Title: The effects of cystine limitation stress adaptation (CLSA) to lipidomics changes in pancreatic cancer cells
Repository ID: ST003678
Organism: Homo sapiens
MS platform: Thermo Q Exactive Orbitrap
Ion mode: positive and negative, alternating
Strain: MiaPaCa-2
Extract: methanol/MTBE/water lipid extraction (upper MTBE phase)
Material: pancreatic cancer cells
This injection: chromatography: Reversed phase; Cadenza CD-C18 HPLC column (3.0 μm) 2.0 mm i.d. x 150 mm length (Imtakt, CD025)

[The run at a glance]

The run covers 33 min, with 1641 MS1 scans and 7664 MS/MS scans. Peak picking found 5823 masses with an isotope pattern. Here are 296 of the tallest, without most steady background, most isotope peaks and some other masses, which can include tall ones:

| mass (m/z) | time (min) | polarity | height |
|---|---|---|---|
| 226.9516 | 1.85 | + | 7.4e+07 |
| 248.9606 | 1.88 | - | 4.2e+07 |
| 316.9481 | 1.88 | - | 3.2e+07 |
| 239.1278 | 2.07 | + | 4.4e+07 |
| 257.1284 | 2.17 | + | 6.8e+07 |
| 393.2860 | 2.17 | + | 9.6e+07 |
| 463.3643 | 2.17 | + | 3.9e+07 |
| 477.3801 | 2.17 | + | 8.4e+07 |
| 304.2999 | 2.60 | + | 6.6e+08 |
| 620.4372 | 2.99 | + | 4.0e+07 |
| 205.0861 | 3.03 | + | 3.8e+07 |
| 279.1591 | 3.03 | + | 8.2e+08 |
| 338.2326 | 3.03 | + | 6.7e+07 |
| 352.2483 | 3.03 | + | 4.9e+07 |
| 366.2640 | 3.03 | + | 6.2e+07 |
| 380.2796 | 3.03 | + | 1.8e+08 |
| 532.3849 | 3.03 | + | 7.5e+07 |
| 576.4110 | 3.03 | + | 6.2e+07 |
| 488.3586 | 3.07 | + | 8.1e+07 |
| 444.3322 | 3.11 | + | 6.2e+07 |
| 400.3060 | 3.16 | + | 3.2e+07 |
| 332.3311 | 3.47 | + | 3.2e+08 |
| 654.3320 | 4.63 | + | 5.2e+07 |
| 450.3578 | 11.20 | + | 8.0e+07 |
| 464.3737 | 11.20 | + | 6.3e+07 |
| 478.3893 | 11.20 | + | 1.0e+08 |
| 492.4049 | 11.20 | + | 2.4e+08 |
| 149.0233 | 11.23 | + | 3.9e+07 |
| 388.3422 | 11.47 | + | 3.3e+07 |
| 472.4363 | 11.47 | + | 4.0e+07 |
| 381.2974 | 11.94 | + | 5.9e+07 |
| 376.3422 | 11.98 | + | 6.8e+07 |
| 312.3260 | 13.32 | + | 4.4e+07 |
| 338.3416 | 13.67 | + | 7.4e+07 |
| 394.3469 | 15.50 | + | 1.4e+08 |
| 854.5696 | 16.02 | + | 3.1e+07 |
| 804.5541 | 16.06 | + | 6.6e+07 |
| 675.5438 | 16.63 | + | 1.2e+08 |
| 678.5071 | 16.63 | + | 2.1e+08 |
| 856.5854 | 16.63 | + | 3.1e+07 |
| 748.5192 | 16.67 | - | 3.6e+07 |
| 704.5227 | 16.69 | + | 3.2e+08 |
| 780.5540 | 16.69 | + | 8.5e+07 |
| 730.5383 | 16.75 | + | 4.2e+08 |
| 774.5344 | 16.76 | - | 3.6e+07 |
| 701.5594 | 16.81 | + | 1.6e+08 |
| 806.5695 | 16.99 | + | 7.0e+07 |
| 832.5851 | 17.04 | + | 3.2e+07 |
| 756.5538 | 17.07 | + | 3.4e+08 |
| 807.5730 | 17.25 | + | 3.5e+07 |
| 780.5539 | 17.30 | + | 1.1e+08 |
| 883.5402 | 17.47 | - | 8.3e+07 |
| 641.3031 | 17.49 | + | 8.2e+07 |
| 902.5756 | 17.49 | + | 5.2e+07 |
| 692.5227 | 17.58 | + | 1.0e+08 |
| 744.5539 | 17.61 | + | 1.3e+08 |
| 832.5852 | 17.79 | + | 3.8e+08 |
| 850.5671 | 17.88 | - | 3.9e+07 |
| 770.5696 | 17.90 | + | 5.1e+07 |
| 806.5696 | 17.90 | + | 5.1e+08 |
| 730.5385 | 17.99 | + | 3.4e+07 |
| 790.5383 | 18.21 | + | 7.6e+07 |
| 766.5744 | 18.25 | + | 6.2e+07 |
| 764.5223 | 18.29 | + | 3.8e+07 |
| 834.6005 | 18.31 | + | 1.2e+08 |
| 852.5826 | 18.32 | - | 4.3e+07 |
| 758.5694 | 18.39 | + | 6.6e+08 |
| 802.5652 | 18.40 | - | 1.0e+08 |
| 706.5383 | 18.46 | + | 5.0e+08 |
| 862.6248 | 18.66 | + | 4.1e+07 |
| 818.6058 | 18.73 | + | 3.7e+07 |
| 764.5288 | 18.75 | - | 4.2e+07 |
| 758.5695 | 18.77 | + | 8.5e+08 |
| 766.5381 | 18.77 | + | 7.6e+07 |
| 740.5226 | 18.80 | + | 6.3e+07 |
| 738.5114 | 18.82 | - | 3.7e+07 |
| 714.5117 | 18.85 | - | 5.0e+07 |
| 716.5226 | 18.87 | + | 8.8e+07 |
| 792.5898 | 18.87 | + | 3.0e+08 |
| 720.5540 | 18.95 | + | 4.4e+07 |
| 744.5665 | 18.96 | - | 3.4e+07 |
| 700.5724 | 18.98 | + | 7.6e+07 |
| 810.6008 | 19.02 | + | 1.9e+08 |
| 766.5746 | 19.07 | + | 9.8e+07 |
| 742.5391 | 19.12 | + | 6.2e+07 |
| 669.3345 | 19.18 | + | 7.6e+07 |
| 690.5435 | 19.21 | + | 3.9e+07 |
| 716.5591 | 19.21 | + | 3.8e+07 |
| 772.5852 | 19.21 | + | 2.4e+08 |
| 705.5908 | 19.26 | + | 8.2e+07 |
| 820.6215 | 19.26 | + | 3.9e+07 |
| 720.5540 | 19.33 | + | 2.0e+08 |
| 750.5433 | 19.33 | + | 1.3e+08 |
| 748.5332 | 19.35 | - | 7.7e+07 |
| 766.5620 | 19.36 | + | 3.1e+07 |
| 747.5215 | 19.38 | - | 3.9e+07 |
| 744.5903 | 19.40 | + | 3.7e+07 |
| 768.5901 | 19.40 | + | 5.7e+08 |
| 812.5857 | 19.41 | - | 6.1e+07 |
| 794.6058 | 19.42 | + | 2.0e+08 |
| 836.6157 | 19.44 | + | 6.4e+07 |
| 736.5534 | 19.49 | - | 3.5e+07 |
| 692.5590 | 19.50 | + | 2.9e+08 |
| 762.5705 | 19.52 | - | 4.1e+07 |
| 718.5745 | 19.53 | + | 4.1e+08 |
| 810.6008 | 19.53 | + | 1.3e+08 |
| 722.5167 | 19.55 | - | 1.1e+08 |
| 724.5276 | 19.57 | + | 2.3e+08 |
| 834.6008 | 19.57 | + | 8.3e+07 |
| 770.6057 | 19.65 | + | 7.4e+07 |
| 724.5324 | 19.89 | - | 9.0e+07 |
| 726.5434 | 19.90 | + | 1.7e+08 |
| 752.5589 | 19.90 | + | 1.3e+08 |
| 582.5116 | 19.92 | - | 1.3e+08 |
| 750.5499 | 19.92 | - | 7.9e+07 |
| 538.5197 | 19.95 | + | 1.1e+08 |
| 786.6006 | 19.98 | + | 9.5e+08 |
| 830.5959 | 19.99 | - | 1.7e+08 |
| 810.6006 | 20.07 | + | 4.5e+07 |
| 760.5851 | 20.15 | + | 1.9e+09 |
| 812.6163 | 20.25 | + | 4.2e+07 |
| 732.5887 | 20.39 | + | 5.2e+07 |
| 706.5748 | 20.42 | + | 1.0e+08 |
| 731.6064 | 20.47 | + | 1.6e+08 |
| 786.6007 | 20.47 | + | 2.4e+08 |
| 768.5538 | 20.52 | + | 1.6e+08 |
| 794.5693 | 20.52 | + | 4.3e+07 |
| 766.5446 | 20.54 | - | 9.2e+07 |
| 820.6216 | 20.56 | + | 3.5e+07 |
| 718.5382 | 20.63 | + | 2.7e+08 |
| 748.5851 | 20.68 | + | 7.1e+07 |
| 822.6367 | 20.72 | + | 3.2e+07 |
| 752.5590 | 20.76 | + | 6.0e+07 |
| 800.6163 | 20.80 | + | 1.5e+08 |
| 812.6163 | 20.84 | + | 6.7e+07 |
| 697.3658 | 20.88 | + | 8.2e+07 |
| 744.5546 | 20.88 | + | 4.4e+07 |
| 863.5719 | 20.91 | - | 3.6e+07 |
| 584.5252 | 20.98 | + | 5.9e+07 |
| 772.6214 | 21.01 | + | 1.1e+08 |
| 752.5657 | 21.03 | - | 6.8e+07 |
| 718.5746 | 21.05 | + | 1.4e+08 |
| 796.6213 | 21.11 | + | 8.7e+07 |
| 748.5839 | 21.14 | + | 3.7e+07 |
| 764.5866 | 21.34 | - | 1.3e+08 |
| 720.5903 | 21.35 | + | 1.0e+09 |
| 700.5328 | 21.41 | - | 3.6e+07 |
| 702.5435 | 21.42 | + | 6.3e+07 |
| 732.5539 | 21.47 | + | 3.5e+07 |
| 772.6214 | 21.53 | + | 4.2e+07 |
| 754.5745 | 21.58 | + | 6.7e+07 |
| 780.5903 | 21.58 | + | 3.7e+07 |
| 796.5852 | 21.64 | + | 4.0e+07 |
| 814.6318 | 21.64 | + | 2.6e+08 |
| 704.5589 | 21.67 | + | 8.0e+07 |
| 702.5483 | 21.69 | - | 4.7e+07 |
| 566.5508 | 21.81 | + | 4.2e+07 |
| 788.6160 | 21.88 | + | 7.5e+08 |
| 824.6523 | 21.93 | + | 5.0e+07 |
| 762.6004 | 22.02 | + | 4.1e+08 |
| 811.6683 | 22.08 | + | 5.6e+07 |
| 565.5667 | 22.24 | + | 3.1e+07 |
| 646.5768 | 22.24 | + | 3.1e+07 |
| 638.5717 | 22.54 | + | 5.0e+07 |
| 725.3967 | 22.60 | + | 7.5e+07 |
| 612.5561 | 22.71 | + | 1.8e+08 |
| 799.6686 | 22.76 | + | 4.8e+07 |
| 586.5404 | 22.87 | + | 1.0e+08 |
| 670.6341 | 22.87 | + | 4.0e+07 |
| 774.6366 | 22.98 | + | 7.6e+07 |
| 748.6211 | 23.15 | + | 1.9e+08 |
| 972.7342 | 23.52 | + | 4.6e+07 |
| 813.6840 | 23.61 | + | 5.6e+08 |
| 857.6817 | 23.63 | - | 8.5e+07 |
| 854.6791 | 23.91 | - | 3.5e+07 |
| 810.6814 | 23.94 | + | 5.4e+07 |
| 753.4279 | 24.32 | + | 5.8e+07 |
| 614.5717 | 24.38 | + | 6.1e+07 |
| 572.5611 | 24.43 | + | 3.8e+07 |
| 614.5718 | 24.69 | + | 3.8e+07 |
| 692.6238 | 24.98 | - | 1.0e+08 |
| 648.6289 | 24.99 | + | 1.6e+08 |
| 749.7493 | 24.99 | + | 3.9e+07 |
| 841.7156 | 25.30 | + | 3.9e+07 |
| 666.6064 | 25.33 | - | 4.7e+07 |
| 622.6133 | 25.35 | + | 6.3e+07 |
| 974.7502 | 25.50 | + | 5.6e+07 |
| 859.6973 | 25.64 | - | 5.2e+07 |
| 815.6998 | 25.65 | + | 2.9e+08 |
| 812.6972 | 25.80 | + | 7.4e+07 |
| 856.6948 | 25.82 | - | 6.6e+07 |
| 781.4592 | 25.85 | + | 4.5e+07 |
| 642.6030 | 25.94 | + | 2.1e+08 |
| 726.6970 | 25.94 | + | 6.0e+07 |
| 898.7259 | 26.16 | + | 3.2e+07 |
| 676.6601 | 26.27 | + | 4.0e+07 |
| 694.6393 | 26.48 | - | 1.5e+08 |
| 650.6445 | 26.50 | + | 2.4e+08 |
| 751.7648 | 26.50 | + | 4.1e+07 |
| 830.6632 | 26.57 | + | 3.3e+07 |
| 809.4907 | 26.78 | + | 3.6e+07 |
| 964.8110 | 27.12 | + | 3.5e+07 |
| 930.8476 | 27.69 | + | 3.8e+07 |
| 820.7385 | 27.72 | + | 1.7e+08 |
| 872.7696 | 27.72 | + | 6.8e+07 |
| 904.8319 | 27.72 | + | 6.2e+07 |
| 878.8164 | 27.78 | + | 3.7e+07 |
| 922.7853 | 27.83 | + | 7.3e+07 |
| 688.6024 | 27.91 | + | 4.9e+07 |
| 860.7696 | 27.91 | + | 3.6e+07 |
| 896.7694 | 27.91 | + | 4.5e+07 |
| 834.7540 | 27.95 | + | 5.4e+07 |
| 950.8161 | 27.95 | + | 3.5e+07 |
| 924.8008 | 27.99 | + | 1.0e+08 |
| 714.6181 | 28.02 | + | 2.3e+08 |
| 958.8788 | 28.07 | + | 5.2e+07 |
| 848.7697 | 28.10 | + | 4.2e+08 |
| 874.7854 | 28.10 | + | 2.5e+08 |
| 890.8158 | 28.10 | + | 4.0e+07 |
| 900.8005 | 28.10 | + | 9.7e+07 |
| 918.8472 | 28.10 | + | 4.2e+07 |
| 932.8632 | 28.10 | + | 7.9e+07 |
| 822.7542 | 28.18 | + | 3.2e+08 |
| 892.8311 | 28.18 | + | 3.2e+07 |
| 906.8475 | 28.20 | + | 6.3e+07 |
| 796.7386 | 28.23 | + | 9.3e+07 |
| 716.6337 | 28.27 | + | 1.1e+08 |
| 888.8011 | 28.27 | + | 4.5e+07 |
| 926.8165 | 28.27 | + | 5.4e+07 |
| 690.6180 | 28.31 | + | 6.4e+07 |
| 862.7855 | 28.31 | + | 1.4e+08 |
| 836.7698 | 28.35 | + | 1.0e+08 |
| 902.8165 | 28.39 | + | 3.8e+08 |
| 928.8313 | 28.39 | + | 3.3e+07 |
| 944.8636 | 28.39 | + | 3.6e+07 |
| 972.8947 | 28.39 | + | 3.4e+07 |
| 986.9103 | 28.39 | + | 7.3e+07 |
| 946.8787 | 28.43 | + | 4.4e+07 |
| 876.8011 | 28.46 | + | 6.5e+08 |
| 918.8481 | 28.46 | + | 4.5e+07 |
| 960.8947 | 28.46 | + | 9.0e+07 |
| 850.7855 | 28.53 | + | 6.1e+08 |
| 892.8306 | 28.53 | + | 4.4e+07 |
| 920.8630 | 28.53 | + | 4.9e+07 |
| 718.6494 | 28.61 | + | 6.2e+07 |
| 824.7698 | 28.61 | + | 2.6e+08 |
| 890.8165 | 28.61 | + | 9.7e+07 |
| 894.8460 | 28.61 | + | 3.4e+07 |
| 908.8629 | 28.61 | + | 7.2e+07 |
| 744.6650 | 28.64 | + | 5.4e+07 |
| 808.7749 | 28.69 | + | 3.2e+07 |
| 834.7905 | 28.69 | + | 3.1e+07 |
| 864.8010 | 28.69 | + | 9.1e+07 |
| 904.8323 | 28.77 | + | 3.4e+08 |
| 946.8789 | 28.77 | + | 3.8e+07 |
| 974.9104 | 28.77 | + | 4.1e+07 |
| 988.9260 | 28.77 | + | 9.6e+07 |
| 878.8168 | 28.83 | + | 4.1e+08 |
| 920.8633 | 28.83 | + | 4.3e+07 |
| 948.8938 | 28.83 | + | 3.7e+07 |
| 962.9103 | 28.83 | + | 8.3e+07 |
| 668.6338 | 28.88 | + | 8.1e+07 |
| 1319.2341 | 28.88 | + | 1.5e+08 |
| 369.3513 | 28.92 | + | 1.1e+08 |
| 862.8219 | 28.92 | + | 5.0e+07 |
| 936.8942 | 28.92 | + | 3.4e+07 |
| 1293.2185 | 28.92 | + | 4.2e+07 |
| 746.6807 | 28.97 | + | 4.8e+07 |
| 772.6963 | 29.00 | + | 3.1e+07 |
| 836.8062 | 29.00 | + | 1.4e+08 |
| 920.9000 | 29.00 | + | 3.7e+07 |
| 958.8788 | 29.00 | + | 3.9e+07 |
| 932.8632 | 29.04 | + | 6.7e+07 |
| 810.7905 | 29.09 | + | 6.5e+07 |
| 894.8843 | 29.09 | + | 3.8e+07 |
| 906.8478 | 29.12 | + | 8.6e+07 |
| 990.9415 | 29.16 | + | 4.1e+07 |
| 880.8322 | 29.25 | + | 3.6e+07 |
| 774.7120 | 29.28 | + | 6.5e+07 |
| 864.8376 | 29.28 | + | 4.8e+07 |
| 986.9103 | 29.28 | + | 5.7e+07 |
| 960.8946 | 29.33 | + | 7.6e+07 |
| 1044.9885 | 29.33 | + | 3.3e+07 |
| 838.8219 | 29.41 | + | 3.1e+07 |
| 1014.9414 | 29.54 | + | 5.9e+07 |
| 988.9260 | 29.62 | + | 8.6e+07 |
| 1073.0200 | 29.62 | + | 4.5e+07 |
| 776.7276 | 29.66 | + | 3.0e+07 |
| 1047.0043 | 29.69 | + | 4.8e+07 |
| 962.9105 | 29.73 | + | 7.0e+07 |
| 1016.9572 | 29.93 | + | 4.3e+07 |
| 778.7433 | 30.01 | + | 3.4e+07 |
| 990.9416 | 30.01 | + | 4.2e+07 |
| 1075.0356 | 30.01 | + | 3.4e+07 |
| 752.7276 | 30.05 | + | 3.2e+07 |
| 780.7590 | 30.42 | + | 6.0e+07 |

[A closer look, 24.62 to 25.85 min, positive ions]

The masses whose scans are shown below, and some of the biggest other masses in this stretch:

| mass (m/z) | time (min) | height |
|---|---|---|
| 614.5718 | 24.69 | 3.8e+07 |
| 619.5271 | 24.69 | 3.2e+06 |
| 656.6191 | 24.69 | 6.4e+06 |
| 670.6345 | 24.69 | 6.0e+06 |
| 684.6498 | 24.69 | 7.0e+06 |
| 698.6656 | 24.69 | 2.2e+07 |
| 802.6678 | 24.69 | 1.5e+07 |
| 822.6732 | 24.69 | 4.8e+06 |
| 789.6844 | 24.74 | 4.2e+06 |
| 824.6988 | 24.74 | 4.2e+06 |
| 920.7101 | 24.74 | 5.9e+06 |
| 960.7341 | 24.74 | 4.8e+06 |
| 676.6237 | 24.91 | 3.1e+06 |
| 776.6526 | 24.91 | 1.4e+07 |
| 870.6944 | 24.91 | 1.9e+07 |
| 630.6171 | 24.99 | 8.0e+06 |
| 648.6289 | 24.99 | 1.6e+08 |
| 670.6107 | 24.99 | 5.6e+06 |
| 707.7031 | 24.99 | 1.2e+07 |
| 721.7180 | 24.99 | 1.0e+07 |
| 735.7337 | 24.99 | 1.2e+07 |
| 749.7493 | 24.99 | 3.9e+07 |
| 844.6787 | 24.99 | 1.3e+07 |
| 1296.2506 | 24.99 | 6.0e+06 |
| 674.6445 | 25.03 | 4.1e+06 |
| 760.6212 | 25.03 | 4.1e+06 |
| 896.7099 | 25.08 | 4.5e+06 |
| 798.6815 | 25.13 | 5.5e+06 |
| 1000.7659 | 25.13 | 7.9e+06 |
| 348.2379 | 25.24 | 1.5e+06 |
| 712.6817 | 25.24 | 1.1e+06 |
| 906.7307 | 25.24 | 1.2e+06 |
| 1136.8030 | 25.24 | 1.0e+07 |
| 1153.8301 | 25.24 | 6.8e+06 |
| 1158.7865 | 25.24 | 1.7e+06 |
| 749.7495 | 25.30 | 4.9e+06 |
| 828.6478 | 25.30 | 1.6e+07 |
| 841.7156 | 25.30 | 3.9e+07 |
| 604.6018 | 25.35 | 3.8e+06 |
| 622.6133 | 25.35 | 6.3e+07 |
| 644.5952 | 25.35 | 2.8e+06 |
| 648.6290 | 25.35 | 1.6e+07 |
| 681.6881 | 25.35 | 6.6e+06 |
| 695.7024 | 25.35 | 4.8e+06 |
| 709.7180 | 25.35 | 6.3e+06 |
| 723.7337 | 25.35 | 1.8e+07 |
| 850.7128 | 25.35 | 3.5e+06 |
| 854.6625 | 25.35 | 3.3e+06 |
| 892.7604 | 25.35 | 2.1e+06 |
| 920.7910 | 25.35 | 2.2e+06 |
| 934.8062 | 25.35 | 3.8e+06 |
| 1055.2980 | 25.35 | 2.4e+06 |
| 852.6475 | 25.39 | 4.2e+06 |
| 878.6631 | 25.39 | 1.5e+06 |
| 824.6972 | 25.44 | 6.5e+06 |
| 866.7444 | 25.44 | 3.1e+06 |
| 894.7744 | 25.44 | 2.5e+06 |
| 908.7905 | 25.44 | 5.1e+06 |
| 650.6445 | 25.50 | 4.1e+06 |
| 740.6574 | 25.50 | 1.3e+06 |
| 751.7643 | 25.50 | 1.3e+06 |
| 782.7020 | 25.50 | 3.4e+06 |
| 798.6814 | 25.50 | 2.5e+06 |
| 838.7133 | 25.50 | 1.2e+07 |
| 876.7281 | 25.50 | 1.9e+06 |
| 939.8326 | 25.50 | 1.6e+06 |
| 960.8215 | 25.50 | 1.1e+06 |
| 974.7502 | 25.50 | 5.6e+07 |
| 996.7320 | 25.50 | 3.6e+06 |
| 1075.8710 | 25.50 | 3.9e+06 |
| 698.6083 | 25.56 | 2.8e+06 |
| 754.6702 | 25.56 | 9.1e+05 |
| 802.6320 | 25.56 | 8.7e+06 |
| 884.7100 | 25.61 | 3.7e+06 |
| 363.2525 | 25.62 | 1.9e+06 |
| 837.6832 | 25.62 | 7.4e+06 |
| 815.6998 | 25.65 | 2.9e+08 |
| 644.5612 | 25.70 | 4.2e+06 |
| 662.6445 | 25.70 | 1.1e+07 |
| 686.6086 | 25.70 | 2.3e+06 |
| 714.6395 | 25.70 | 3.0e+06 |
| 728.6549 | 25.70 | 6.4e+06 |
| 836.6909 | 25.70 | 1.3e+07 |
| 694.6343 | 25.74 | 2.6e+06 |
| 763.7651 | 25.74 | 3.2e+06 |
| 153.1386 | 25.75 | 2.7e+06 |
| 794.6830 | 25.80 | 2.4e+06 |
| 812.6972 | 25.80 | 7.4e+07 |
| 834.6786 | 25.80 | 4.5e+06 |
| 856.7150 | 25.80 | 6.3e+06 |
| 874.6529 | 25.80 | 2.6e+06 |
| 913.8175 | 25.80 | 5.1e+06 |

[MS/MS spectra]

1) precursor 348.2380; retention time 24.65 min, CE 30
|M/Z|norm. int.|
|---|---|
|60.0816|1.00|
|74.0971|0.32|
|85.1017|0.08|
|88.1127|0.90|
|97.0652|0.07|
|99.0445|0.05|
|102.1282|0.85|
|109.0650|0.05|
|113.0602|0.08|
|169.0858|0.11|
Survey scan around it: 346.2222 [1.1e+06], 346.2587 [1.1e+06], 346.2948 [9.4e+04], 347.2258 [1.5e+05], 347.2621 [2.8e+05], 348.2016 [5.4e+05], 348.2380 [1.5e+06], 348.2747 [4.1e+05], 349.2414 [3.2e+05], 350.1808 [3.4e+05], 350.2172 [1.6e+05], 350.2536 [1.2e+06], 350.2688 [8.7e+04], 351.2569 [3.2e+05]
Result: Tentative composition C17H34NO6+. Confidence 0.85.
Fragment ions:
85.1017: C6H13+
97.0652: C6H9O+
99.0445: C5H7O2+
109.0650: C7H9O+
113.0602: C6H9O2+
169.0858: C9H13O3+

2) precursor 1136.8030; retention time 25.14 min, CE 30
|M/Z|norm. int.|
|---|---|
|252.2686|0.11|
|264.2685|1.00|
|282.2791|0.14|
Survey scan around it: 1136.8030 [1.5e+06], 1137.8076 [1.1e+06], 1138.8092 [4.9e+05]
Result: Likely formula C60H113NO18 ([M+H]+, ion C60H114NO18+). Confidence 0.97. Class: Sphingolipids.
Chance of each structure for C60H113NO18 [M+H]+:
CCCCCCCCCCCCCC=CC(O)C(COC1OC(CO)C(OC2OC(CO)C(OC3OC(CO)C(O)C(O)C3O)C(O)C2O)C(O)C1O)NC(=O)CCCCCCCCCCCCCCCCCCCCCCC, p=22%
CCCCCCCCCCCCCC=CC(O)C(COC1OC(CO)C(O)C(OC2OC(CO)C(O)C(O)C2O)C1OC1OC(CO)C(O)C(O)C1O)NC(=O)CCCCCCCCCCCCCCCCCCCCCCC, p=11%
CCCCCCCCCCCCCC=CC(O)C(COC1OC(COC2OC(CO)C(OC3OC(CO)C(O)C(O)C3O)C(O)C2O)C(O)C(O)C1O)NC(=O)CCCCCCCCCCCCCCCCCCCCCCC, p=9%
iGb3Cer d18:1/24:0, CCCCCCCCCCCCCC=CC(O)C(COC1OC(CO)C(OC2OC(CO)C(O)C(OC3OC(CO)C(O)C(O)C3O)C2O)C(O)C1O)NC(=O)CCCCCCCCCCCCCCCCCCCCCCC, p=8%
none of these, p=50%
Fragment ions:
252.2686: C17H34N+
264.2685: C18H34N+
282.2791: C18H36NO+

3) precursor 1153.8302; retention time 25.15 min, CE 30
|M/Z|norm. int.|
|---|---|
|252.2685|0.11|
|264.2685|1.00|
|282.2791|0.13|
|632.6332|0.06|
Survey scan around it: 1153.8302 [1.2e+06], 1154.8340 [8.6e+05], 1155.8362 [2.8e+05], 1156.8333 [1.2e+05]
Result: Comes out with scan 2, and together they fit one molecule, C60H113NO18, as [M+H]+ there and [M+NH4]+ here. The ion is then C60H117N2O18+.
Fragment ions:
252.2685: C17H34N+
264.2685: C18H34N+
282.2791: C18H36NO+

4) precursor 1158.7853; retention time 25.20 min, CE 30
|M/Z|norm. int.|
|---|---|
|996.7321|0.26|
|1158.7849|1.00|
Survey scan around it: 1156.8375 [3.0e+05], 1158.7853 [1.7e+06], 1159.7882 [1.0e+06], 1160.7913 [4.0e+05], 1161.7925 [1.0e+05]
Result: Comes out with scan 2, and the two masses fit one molecule, C60H113NO18, as [M+H]+ there and [M+Na]+ here. So this ion is probably C60H113NNaO18+.
Chance of each structure for C60H113NO18 [M+Na]+:
CCCCCCCCCCCCCC=CC(O)C(COC1OC(CO)C(O)C(OC2OC(CO)C(O)C(O)C2O)C1OC1OC(CO)C(O)C(O)C1O)NC(=O)CCCCCCCCCCCCCCCCCCCCCCC, p=12%
CCCCCCCCCCCCCC=CC(O)C(COC1OC(CO)C(OC2OC(CO)C(OC3OC(CO)C(O)C(O)C3O)C(O)C2O)C(O)C1O)NC(=O)CCCCCCCCCCCCCCCCCCCCCCC, p=5%
CCCCCCCCCCCCCC=CC(O)C(COC1OC(COC2OC(CO)C(OC3OC(CO)C(O)C(O)C3O)C(O)C2O)C(O)C(O)C1O)NC(=O)CCCCCCCCCCCCCCCCCCCCCCC, p=4%
iGb3Cer d18:0/24:1, CCCCCCCCC=CCCCCCCCCCCCCCC(=O)NC(COC1OC(CO)C(OC2OC(CO)C(O)C(OC3OC(CO)C(O)C(O)C3O)C2O)C(O)C1O)C(O)CCCCCCCCCCCCCCC, p=4%
none of these, p=75%
Fragment ions:
996.7321: C54H103NNaO13+
1158.7849: C60H113NNaO18+ (precursor)

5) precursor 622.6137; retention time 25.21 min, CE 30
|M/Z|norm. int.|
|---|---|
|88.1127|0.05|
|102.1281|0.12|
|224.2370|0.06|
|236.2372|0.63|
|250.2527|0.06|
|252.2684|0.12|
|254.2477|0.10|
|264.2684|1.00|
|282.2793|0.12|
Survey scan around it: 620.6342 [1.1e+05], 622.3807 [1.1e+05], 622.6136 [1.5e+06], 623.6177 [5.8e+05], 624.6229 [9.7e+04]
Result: Cer 40:1;O2, C40H79NO3, [M+H]+; ceramide by its class-specific fragments. Only the total of carbons and double bonds is known.
Fragment ions:
88.1127: C5H14N+
102.1281: C6H16N+
224.2370: C15H30N+
236.2372: C16H30N+
250.2527: C17H32N+
252.2684: C17H34N+
254.2477: C16H32NO+
264.2684: C18H34N+
282.2793: C18H36NO+

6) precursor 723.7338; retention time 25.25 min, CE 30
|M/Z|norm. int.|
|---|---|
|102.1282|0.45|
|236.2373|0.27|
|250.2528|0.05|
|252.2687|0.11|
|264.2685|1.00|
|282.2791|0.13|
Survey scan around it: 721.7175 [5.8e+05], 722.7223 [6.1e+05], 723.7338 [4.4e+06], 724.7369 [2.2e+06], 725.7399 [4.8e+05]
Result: Likely formula C46H91NO3 ([M+NH4]+, ion C46H95N2O3+). Confidence 0.79.
Fragment ions:
102.1282: C6H16N+
236.2373: C16H30N+
250.2528: C17H32N+
252.2687: C17H34N+
264.2685: C18H34N+
282.2791: C18H36NO+

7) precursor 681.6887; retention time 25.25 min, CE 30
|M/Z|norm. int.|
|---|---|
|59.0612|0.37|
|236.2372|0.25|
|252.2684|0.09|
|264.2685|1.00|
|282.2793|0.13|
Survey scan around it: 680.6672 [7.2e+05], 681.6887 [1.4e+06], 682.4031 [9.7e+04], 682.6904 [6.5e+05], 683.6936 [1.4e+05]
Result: Tentative formulas, best first: C43H89N2O3+ 0.55. If right, neutral C43H88N2O3, [M+H]+. Assuming C43H89N2O3+: assigned product ions: 282.2793 C18H36NO+, 264.2685 C18H34N+, 252.2684 C17H34N+, 236.2372 C16H30N+, 59.0612 C2H7N2+. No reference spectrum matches.

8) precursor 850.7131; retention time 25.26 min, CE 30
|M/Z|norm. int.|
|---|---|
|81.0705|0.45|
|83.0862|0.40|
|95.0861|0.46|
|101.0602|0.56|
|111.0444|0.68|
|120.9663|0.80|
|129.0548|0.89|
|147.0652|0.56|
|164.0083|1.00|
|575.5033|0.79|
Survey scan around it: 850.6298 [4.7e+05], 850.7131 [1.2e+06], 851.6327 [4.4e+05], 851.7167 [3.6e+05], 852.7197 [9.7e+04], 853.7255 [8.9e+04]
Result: Low-mass fragments fit 129.0548 C6H9O3+, 111.0444 C6H7O2+, 101.0602 C5H9O2+, 95.0861 C7H11+, 83.0862 C6H11+, 81.0705 C6H9+. No formula scored well. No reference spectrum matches.

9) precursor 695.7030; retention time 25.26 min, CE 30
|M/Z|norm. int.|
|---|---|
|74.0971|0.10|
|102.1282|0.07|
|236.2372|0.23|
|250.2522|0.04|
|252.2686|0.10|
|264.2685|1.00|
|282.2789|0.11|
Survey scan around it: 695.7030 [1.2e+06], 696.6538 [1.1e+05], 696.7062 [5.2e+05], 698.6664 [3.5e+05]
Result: Probably Cer 44:1;O2, C44H87NO3, as [M+NH4]+. Confidence 0.79.
Fragment ions:
74.0971: C4H12N+
102.1282: C6H16N+
236.2372: C16H30N+
250.2522: C17H32N+
252.2686: C17H34N+
264.2685: C18H34N+
282.2789: C18H36NO+

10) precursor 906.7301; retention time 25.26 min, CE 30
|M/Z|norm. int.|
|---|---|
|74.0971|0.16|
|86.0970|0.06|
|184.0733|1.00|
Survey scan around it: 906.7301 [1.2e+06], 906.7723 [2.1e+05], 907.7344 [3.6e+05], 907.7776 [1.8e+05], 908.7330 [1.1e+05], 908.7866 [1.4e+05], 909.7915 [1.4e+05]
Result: Likely formula C54H100NO7P ([M+H]+, ion C54H101NO7P+). Confidence 0.84.
Fragment ions:
74.0971: C4H12N+
86.0970: C5H12N+
184.0733: C5H15NO4P+

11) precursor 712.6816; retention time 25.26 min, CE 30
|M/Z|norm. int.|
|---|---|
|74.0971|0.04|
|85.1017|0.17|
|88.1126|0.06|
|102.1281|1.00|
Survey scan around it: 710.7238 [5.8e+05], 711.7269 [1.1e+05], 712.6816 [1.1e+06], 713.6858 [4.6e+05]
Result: Tentative composition C44H90NO5+. Confidence 0.71.
Fragment ions:
85.1017: C6H13+

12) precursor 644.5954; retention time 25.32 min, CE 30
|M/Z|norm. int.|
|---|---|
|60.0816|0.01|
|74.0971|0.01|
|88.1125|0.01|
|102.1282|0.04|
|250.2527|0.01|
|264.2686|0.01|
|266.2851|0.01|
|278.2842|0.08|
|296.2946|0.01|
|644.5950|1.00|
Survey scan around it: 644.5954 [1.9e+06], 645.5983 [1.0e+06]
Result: Appears at about the same time as scan 5, and together they fit one molecule, C40H79NO3, as [M+H]+ there and [M+Na]+ here. Probably Cer 40:1;O2, C40H79NO3, as [M+Na]+. Another ion of the same compound would help confirm this. Confidence 0.81.
Fragment ions:
60.0816: C3H10N+
74.0971: C4H12N+
88.1125: C5H14N+
102.1282: C6H16N+
250.2527: C17H32N+
264.2686: C18H34N+
266.2851: C18H36N+
278.2842: C19H36N+
296.2946: C19H38NO+
644.5950: C40H79NNaO3+ (precursor)

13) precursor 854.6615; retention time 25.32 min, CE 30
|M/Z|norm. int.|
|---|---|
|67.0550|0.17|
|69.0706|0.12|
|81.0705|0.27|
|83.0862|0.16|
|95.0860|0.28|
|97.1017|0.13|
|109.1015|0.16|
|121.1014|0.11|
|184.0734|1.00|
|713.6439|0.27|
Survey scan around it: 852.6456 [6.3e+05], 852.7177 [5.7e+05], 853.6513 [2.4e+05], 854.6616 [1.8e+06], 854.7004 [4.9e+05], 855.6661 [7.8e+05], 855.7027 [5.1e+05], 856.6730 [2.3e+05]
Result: Tentative composition C49H93NO8P+. Confidence 0.89. Class: Glycerophospholipids.
Fragment ions:
67.0550: C5H7+
69.0706: C5H9+
81.0705: C6H9+
83.0862: C6H11+
95.0860: C7H11+
97.1017: C7H13+
109.1015: C8H13+
121.1014: C9H13+
184.0734: C5H15NO4P+
713.6439: C47H85O4+

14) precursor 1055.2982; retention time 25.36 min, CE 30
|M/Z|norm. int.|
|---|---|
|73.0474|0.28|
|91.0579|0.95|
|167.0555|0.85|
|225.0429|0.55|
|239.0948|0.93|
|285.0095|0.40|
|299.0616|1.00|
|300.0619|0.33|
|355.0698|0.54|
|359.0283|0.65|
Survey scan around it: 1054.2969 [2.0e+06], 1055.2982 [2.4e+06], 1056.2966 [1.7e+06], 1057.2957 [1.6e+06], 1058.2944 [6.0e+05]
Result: Reads as siloxane background ion. Confidence 0.95.

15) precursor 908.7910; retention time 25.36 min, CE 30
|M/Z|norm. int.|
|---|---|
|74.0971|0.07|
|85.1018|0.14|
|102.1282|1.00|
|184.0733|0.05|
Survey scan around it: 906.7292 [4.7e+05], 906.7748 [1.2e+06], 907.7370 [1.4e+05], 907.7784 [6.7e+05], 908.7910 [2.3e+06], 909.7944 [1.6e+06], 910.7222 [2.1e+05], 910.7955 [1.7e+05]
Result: Low-mass fragments fit 102.1282 C6H16N+, 85.1018 C6H13+, 74.0971 C4H12N+. No formula scored well. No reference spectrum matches.

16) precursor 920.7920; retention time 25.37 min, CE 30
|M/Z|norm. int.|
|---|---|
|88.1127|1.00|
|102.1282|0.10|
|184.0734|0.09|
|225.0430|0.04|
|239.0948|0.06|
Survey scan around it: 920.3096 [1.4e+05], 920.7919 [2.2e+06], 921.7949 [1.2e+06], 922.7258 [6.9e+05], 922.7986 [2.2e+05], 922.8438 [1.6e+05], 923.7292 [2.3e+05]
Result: Low-mass fragments fit 102.1282 C6H16N+, 88.1127 C5H14N+. No formula scored well. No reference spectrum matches.

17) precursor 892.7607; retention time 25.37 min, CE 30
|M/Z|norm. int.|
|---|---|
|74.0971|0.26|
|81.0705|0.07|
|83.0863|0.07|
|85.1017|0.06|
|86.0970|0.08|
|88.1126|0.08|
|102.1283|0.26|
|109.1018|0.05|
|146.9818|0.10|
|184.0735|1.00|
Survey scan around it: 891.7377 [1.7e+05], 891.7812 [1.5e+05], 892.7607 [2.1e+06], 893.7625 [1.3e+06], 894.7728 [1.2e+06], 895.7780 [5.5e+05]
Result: Low-mass fragments fit 109.1018 C8H13+, 102.1283 C6H16N+, 88.1126 C5H14N+, 86.0970 C5H12N+, 85.1017 C6H13+, 83.0863 C6H11+, 81.0705 C6H9+, 74.0971 C4H12N+. No formula scored well. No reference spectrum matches.

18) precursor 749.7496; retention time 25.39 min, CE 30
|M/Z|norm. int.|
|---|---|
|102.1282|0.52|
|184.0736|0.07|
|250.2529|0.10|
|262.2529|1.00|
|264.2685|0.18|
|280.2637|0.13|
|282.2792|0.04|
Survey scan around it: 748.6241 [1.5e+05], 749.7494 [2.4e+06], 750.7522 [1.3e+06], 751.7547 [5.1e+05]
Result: Tentatively the lipid Cer 48:2;O2 (C48H93NO3, [M+NH4]+). Confidence 0.58.
Fragment ions:
102.1282: C6H16N+
250.2529: C17H32N+
262.2529: C18H32N+
264.2685: C18H34N+
280.2637: C18H34NO+
282.2792: C18H36NO+

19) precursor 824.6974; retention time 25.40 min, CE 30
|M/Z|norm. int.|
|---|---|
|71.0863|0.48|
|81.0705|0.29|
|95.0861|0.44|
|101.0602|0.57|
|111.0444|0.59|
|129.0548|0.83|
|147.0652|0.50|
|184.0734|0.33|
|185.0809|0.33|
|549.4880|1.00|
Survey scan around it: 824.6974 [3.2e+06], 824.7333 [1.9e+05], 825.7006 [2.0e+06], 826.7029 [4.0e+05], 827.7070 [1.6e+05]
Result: Low-mass fragments fit 129.0548 C6H9O3+, 111.0444 C6H7O2+, 101.0602 C5H9O2+, 95.0861 C7H11+, 81.0705 C6H9+, 71.0863 C5H11+. No formula scored well. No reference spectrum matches.

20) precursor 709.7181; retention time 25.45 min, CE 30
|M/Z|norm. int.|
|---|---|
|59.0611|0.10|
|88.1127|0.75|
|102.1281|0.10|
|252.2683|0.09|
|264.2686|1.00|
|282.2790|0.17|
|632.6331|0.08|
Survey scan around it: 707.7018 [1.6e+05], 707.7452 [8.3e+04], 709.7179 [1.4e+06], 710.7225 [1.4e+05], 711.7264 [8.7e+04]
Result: Tentatively the lipid Cer 45:1;O2 (C45H89NO3, [M+NH4]+). Confidence 0.51.
Fragment ions:
59.0611: C2H7N2+
88.1127: C5H14N+
102.1281: C6H16N+
252.2683: C17H34N+
264.2686: C18H34N+
282.2790: C18H36NO+
632.6331: C42H82NO2+

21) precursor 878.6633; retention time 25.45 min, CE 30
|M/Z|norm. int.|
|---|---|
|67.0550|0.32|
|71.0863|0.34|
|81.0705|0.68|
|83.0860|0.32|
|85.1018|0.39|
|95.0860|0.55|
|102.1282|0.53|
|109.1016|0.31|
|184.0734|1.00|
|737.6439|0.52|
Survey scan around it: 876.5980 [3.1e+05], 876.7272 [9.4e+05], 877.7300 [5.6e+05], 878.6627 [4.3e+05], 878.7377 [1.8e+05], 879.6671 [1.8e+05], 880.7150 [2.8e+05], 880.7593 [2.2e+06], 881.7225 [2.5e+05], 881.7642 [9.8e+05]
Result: Tentative composition C51H93NO8P+. Confidence 0.77.
Fragment ions:
67.0550: C5H7+
71.0863: C5H11+
81.0705: C6H9+
83.0860: C6H11+
85.1018: C6H13+
95.0860: C7H11+
102.1282: C6H16N+
109.1016: C8H13+
184.0734: C5H15NO4P+
737.6439: C49H85O4+

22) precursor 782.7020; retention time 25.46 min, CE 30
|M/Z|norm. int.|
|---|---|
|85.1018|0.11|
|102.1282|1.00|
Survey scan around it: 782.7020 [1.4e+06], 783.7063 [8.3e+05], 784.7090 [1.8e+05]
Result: Low-mass fragments fit 102.1282 C6H16N+, 85.1018 C6H13+. No formula scored well. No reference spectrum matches.

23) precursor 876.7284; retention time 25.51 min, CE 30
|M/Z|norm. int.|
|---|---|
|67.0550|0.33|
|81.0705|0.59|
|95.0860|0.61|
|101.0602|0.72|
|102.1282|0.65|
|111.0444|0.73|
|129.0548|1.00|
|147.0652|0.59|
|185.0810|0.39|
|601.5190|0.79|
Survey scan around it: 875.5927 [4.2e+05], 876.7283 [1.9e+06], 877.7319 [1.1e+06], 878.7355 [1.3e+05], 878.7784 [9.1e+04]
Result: Low-mass fragments fit 129.0548 C6H9O3+, 111.0444 C6H7O2+, 102.1282 C6H16N+, 101.0602 C5H9O2+, 95.0860 C7H11+, 81.0705 C6H9+, 67.0550 C5H7+. No formula scored well. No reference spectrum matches.

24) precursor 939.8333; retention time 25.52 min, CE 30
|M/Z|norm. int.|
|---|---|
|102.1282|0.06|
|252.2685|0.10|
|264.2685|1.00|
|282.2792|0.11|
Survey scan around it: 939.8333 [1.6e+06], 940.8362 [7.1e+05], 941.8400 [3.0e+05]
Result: Tentatively the lipid HexCer 50:2;O2 (C56H107NO8, [M+NH4]+). Confidence 0.52.
Fragment ions:
102.1282: C6H16N+
252.2685: C17H34N+
264.2685: C18H34N+
282.2792: C18H36NO+

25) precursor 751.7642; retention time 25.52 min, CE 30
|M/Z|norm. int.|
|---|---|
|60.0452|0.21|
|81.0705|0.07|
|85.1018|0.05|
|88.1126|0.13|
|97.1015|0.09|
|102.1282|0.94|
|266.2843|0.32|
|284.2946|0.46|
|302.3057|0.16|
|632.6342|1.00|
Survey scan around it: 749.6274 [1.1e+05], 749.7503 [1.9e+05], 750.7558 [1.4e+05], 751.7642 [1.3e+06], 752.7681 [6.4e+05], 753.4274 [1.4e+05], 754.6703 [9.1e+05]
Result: Tentative composition C48H99N2O3+. Confidence 0.58.
Fragment ions:
60.0452: C2H6NO+
81.0705: C6H9+
85.1018: C6H13+
88.1126: C5H14N+
97.1015: C7H13+
102.1282: C6H16N+
266.2843: C18H36N+
284.2946: C18H38NO+
302.3057: C18H40NO2+

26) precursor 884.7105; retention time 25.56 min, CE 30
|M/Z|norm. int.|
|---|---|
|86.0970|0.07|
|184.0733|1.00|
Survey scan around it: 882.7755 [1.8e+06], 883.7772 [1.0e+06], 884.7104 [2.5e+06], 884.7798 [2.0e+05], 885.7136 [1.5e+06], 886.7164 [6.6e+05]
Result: Tentative composition C51H99NO8P+. Confidence 0.88. Class: Glycerophospholipids.
Fragment ions:
86.0970: C5H12N+
184.0733: C5H15NO4P+

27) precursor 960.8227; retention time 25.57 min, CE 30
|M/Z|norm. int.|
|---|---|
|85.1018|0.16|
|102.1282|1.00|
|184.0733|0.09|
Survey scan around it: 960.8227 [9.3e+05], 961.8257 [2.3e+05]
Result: Low-mass fragments fit 102.1282 C6H16N+, 85.1018 C6H13+. No formula scored well. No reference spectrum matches.

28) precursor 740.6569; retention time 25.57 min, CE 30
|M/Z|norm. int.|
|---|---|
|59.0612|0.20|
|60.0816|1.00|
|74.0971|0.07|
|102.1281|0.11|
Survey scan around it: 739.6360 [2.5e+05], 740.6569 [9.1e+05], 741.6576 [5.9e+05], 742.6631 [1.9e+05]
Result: Low-mass fragments fit 102.1281 C6H16N+, 74.0971 C4H12N+, 60.0816 C3H10N+, 59.0612 C2H7N2+. No formula scored well. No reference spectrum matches.

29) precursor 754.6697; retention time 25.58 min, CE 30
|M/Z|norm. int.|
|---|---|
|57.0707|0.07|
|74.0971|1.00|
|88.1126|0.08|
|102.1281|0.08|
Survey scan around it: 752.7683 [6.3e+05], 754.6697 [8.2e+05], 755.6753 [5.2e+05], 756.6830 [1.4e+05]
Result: Low-mass fragments fit 102.1281 C6H16N+, 88.1126 C5H14N+, 74.0971 C4H12N+, 57.0707 C4H9+. Tentative formulas, best first: C49H88NO4+ 0.75. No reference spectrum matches.

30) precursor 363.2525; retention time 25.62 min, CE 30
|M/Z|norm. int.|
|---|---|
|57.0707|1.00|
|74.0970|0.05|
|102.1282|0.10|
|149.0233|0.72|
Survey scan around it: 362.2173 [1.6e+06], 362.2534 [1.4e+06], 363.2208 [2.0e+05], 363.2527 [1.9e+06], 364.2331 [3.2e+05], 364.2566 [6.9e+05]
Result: Tentatively Diheptyl phthalate, CCCCCCCOC(=O)c1ccccc1C(=O)OCCCCCCC or a related isomer (C22H34O4, [M+H]+). Confidence 0.64.
Fragment ions:
57.0707: C4H9+
149.0233: C8H5O3+

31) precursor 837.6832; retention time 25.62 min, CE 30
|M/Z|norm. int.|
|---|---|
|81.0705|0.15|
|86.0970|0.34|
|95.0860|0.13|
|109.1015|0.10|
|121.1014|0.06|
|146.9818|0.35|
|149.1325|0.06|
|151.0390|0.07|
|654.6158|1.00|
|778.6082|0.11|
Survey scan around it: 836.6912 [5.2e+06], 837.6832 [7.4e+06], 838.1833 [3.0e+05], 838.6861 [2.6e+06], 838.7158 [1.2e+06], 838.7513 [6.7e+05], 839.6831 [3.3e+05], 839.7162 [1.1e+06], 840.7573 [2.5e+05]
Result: Tentatively the lipid SM 42:1;O2 (C47H95N2O6P, [M+Na]+). Another ion of the same compound would help confirm this. Confidence 0.69.
Fragment ions:
81.0705: C6H9+
86.0970: C5H12N+
95.0860: C7H11+
109.1015: C8H13+
121.1014: C9H13+
146.9818: C2H5NaO4P+
149.1325: C11H17+
778.6082: C44H86NNaO6P+ loss of C3H9N

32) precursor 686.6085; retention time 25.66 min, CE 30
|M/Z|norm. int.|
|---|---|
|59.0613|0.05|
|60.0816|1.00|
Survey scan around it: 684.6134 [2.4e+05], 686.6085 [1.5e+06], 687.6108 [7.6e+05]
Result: Low-mass fragments fit 60.0816 C3H10N+. Tentative formulas, best first: C44H80NO4+ 0.85. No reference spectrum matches.

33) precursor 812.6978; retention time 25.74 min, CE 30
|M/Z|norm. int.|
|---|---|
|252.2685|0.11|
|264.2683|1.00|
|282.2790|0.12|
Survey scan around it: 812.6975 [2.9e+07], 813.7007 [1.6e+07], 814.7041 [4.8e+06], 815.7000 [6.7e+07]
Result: The fragments point to hexosylceramide: HexCer 18:1;O2/24:0, C48H93NO8, [M+H]+. Double-bond positions are not determined.
Fragment ions:
252.2685: C17H34N+
264.2683: C18H34N+
282.2790: C18H36NO+

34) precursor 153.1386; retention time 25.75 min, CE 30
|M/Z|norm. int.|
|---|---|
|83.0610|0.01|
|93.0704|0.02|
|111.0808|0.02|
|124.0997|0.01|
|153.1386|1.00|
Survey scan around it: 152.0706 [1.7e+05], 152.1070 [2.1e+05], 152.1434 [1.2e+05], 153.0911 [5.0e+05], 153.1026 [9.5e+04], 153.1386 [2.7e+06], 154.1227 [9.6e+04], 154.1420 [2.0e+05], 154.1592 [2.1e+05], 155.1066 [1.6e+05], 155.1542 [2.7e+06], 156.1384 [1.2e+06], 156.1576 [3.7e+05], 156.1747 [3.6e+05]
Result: Tentative composition C9H17N2+. Confidence 0.89.
Fragment ions:
83.0610: C4H7N2+ loss of C5H10
93.0704: C7H9+ loss of C2H8N2
153.1386: C9H17N2+ (precursor)

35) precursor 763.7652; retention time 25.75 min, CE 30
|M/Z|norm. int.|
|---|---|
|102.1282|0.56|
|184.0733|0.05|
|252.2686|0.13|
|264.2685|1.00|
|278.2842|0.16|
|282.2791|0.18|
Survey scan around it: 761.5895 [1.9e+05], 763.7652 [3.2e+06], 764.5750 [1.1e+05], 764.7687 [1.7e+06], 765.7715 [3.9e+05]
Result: Probably Cer 49:2;O2, C49H95NO3, as [M+NH4]+. Confidence 0.79.
Fragment ions:
102.1282: C6H16N+
252.2686: C17H34N+
264.2685: C18H34N+
278.2842: C19H36N+
282.2791: C18H36NO+

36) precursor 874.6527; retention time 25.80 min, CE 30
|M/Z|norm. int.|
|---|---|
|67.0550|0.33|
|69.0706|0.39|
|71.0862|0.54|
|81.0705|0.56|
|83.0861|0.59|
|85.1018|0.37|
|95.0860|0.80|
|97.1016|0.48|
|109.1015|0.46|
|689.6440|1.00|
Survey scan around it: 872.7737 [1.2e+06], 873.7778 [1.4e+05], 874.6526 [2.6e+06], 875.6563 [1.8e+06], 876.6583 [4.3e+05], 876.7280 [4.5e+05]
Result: Fragments are those of a phosphatidylserine. Mass fits PS 42:1, C48H92NO10P, as [M+H]+. Only the total of carbons and double bonds is known.
Fragment ions:
67.0550: C5H7+
69.0706: C5H9+
71.0862: C5H11+
81.0705: C6H9+
83.0861: C6H11+
85.1018: C6H13+
95.0860: C7H11+
97.1016: C7H13+
109.1015: C8H13+
689.6440: C45H85O4+

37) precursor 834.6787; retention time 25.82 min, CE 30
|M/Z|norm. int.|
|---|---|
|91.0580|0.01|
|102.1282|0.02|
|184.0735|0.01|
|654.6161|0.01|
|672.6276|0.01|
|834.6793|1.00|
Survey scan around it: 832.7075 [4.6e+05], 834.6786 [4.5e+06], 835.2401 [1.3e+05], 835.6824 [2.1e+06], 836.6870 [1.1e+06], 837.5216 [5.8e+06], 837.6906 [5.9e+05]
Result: Appears at about the same time as scan 33, and together they fit one molecule, C48H93NO8, as [M+H]+ there and [M+Na]+ here. Going by this scan only: Losses from the precursor: C6H10O5 to 672.6276, C6H12O6 to 654.6161. Low-mass fragments fit 102.1282 C6H16N+. No formula scored well. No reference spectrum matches.

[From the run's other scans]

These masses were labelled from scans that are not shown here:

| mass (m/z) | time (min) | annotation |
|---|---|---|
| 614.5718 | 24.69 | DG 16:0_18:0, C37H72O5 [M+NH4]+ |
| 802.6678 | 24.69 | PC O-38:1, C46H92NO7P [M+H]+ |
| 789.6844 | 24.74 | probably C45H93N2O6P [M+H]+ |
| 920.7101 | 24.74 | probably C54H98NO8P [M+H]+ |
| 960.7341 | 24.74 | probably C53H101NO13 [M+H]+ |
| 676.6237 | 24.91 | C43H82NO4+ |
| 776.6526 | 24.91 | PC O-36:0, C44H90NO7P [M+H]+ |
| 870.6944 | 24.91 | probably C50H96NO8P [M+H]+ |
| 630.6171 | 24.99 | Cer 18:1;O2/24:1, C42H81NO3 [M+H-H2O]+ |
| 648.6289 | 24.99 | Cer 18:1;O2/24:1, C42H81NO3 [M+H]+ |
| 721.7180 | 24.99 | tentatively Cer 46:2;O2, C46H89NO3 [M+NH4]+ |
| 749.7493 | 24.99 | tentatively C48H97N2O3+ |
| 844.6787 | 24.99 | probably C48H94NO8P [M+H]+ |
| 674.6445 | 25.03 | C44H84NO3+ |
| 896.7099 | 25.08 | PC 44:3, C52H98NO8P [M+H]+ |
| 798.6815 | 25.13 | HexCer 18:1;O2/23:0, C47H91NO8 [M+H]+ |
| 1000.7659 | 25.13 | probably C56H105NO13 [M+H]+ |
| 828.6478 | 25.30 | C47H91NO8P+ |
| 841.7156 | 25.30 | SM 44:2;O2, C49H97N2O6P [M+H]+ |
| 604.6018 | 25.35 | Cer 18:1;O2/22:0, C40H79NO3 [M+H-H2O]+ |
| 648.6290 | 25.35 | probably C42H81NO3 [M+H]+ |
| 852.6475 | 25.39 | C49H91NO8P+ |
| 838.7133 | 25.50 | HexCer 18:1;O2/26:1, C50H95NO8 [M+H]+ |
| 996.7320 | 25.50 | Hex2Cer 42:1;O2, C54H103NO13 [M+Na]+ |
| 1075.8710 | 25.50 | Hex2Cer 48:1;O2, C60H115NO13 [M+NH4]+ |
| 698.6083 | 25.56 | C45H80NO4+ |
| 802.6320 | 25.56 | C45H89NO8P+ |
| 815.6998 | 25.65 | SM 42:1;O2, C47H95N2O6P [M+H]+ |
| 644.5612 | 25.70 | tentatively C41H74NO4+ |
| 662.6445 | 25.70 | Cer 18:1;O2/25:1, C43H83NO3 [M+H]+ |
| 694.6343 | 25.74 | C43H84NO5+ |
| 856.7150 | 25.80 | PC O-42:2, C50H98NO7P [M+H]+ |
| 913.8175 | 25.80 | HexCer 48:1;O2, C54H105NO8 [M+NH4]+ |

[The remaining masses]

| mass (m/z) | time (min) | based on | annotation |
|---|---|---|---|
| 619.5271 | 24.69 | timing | probably [M+Na]+ of the molecule that gives 614.5718 (DG 16:0_18:0) |
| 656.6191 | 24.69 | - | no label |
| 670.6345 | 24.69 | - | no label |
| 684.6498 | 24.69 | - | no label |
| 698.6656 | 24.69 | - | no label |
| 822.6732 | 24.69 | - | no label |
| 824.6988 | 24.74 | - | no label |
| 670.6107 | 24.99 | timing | probably [M+Na]+ of the molecule that gives 648.6289 (Cer 18:1;O2/24:1) |
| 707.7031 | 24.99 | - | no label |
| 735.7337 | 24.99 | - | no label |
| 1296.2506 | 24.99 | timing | probably [2M+H]+ of the molecule that gives 648.6289 (Cer 18:1;O2/24:1) |
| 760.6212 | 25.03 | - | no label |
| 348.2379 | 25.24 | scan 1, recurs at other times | tentatively C17H34NO6+ (perhaps background, or a peak's tail) |
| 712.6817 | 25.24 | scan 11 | tentatively C44H90NO5+ |
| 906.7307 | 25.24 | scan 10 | probably C54H100NO7P [M+H]+ |
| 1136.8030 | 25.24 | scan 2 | probably C60H113NO18 [M+H]+ |
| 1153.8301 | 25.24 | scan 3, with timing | probably [M+NH4]+ of the molecule that gives 1136.8030 (C60H113NO18) |
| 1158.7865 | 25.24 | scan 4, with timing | probably [M+Na]+ of the molecule that gives 1136.8030 (C60H113NO18) |
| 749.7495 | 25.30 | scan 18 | tentatively Cer 48:2;O2, C48H93NO3 [M+NH4]+ |
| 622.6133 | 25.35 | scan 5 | Cer 40:1;O2, C40H79NO3 [M+H]+ |
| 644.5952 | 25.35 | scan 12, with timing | probably [M+Na]+ of the molecule that gives 622.6133 (Cer 40:1;O2) |
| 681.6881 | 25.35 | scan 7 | no label |
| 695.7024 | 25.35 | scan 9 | likely Cer 44:1;O2, C44H87NO3 [M+NH4]+ |
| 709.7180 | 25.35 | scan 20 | tentatively Cer 45:1;O2, C45H89NO3 [M+NH4]+ |
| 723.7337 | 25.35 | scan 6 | probably C46H91NO3 [M+NH4]+ |
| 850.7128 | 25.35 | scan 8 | no label |
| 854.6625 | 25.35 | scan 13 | tentatively C49H93NO8P+ |
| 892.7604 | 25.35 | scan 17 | no label |
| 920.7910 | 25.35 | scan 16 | no label |
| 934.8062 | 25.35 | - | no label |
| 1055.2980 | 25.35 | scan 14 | probably a siloxane background ion |
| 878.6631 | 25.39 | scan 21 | tentatively C51H93NO8P+ |
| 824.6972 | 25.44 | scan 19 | no label |
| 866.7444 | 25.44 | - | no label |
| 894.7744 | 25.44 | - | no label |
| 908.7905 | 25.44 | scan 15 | no label |
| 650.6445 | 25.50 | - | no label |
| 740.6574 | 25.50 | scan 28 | no label |
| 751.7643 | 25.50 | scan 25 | tentatively C48H99N2O3+ |
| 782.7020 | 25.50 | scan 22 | no label |
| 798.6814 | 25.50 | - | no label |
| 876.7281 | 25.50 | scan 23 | no label |
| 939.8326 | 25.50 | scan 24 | tentatively HexCer 50:2;O2, C56H107NO8 [M+NH4]+ |
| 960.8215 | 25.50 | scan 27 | no label |
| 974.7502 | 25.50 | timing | probably [M+H]+ of the molecule that gives 996.7320 (Hex2Cer 42:1;O2) |
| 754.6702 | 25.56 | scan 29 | no label |
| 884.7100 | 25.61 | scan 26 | tentatively C51H99NO8P+ |
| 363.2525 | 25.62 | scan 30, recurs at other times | tentatively Diheptyl phthalate or an isomer, C22H34O4 [M+H]+, usually a lab contaminant (perhaps background, or a peak's tail) |
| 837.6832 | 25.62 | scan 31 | tentatively SM 42:1;O2, C47H95N2O6P [M+Na]+ |
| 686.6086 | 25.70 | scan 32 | no label |
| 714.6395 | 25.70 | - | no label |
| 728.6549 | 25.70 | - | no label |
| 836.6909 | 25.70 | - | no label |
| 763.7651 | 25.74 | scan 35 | likely Cer 49:2;O2, C49H95NO3 [M+NH4]+ |
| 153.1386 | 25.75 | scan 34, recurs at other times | tentatively C9H17N2+ (perhaps background, or a peak's tail) |
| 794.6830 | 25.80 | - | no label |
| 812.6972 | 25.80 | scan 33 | HexCer 18:1;O2/24:0, C48H93NO8 [M+H]+ |
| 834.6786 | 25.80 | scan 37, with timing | probably [M+Na]+ of the molecule that gives 812.6972 (HexCer 18:1;O2/24:0) |
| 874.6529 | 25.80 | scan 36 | PS 42:1, C48H92NO10P [M+H]+ |

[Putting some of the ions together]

- At 24.69 min, 2 masses probably come from one molecule, DG 16:0_18:0 (C37H72O5): 614.5718 [M+NH4]+ and 619.5271 [M+Na]+.
- At 24.99 min, 3 masses probably come from one molecule, Cer 18:1;O2/24:1 (C42H81NO3): 648.6289 [M+H]+, 670.6107 [M+Na]+ and 1296.2506 [2M+H]+.
- At 25.24 min, 3 masses probably come from one molecule, C60H113NO18: 1136.8030 [M+H]+, 1158.7865 [M+Na]+ and 1153.8301 [M+NH4]+.
- At 25.35 min, 2 masses probably come from one molecule, Cer 40:1;O2 (C40H79NO3): 622.6133 [M+H]+ and 644.5952 [M+Na]+.
- At 25.50 min, 2 masses probably come from one molecule, Hex2Cer 42:1;O2 (C54H103NO13): 996.7320 [M+Na]+ and 974.7502 [M+H]+.
- At 25.80 min, 2 masses probably come from one molecule, HexCer 18:1;O2/24:0 (C48H93NO8): 812.6972 [M+H]+ and 834.6786 [M+Na]+.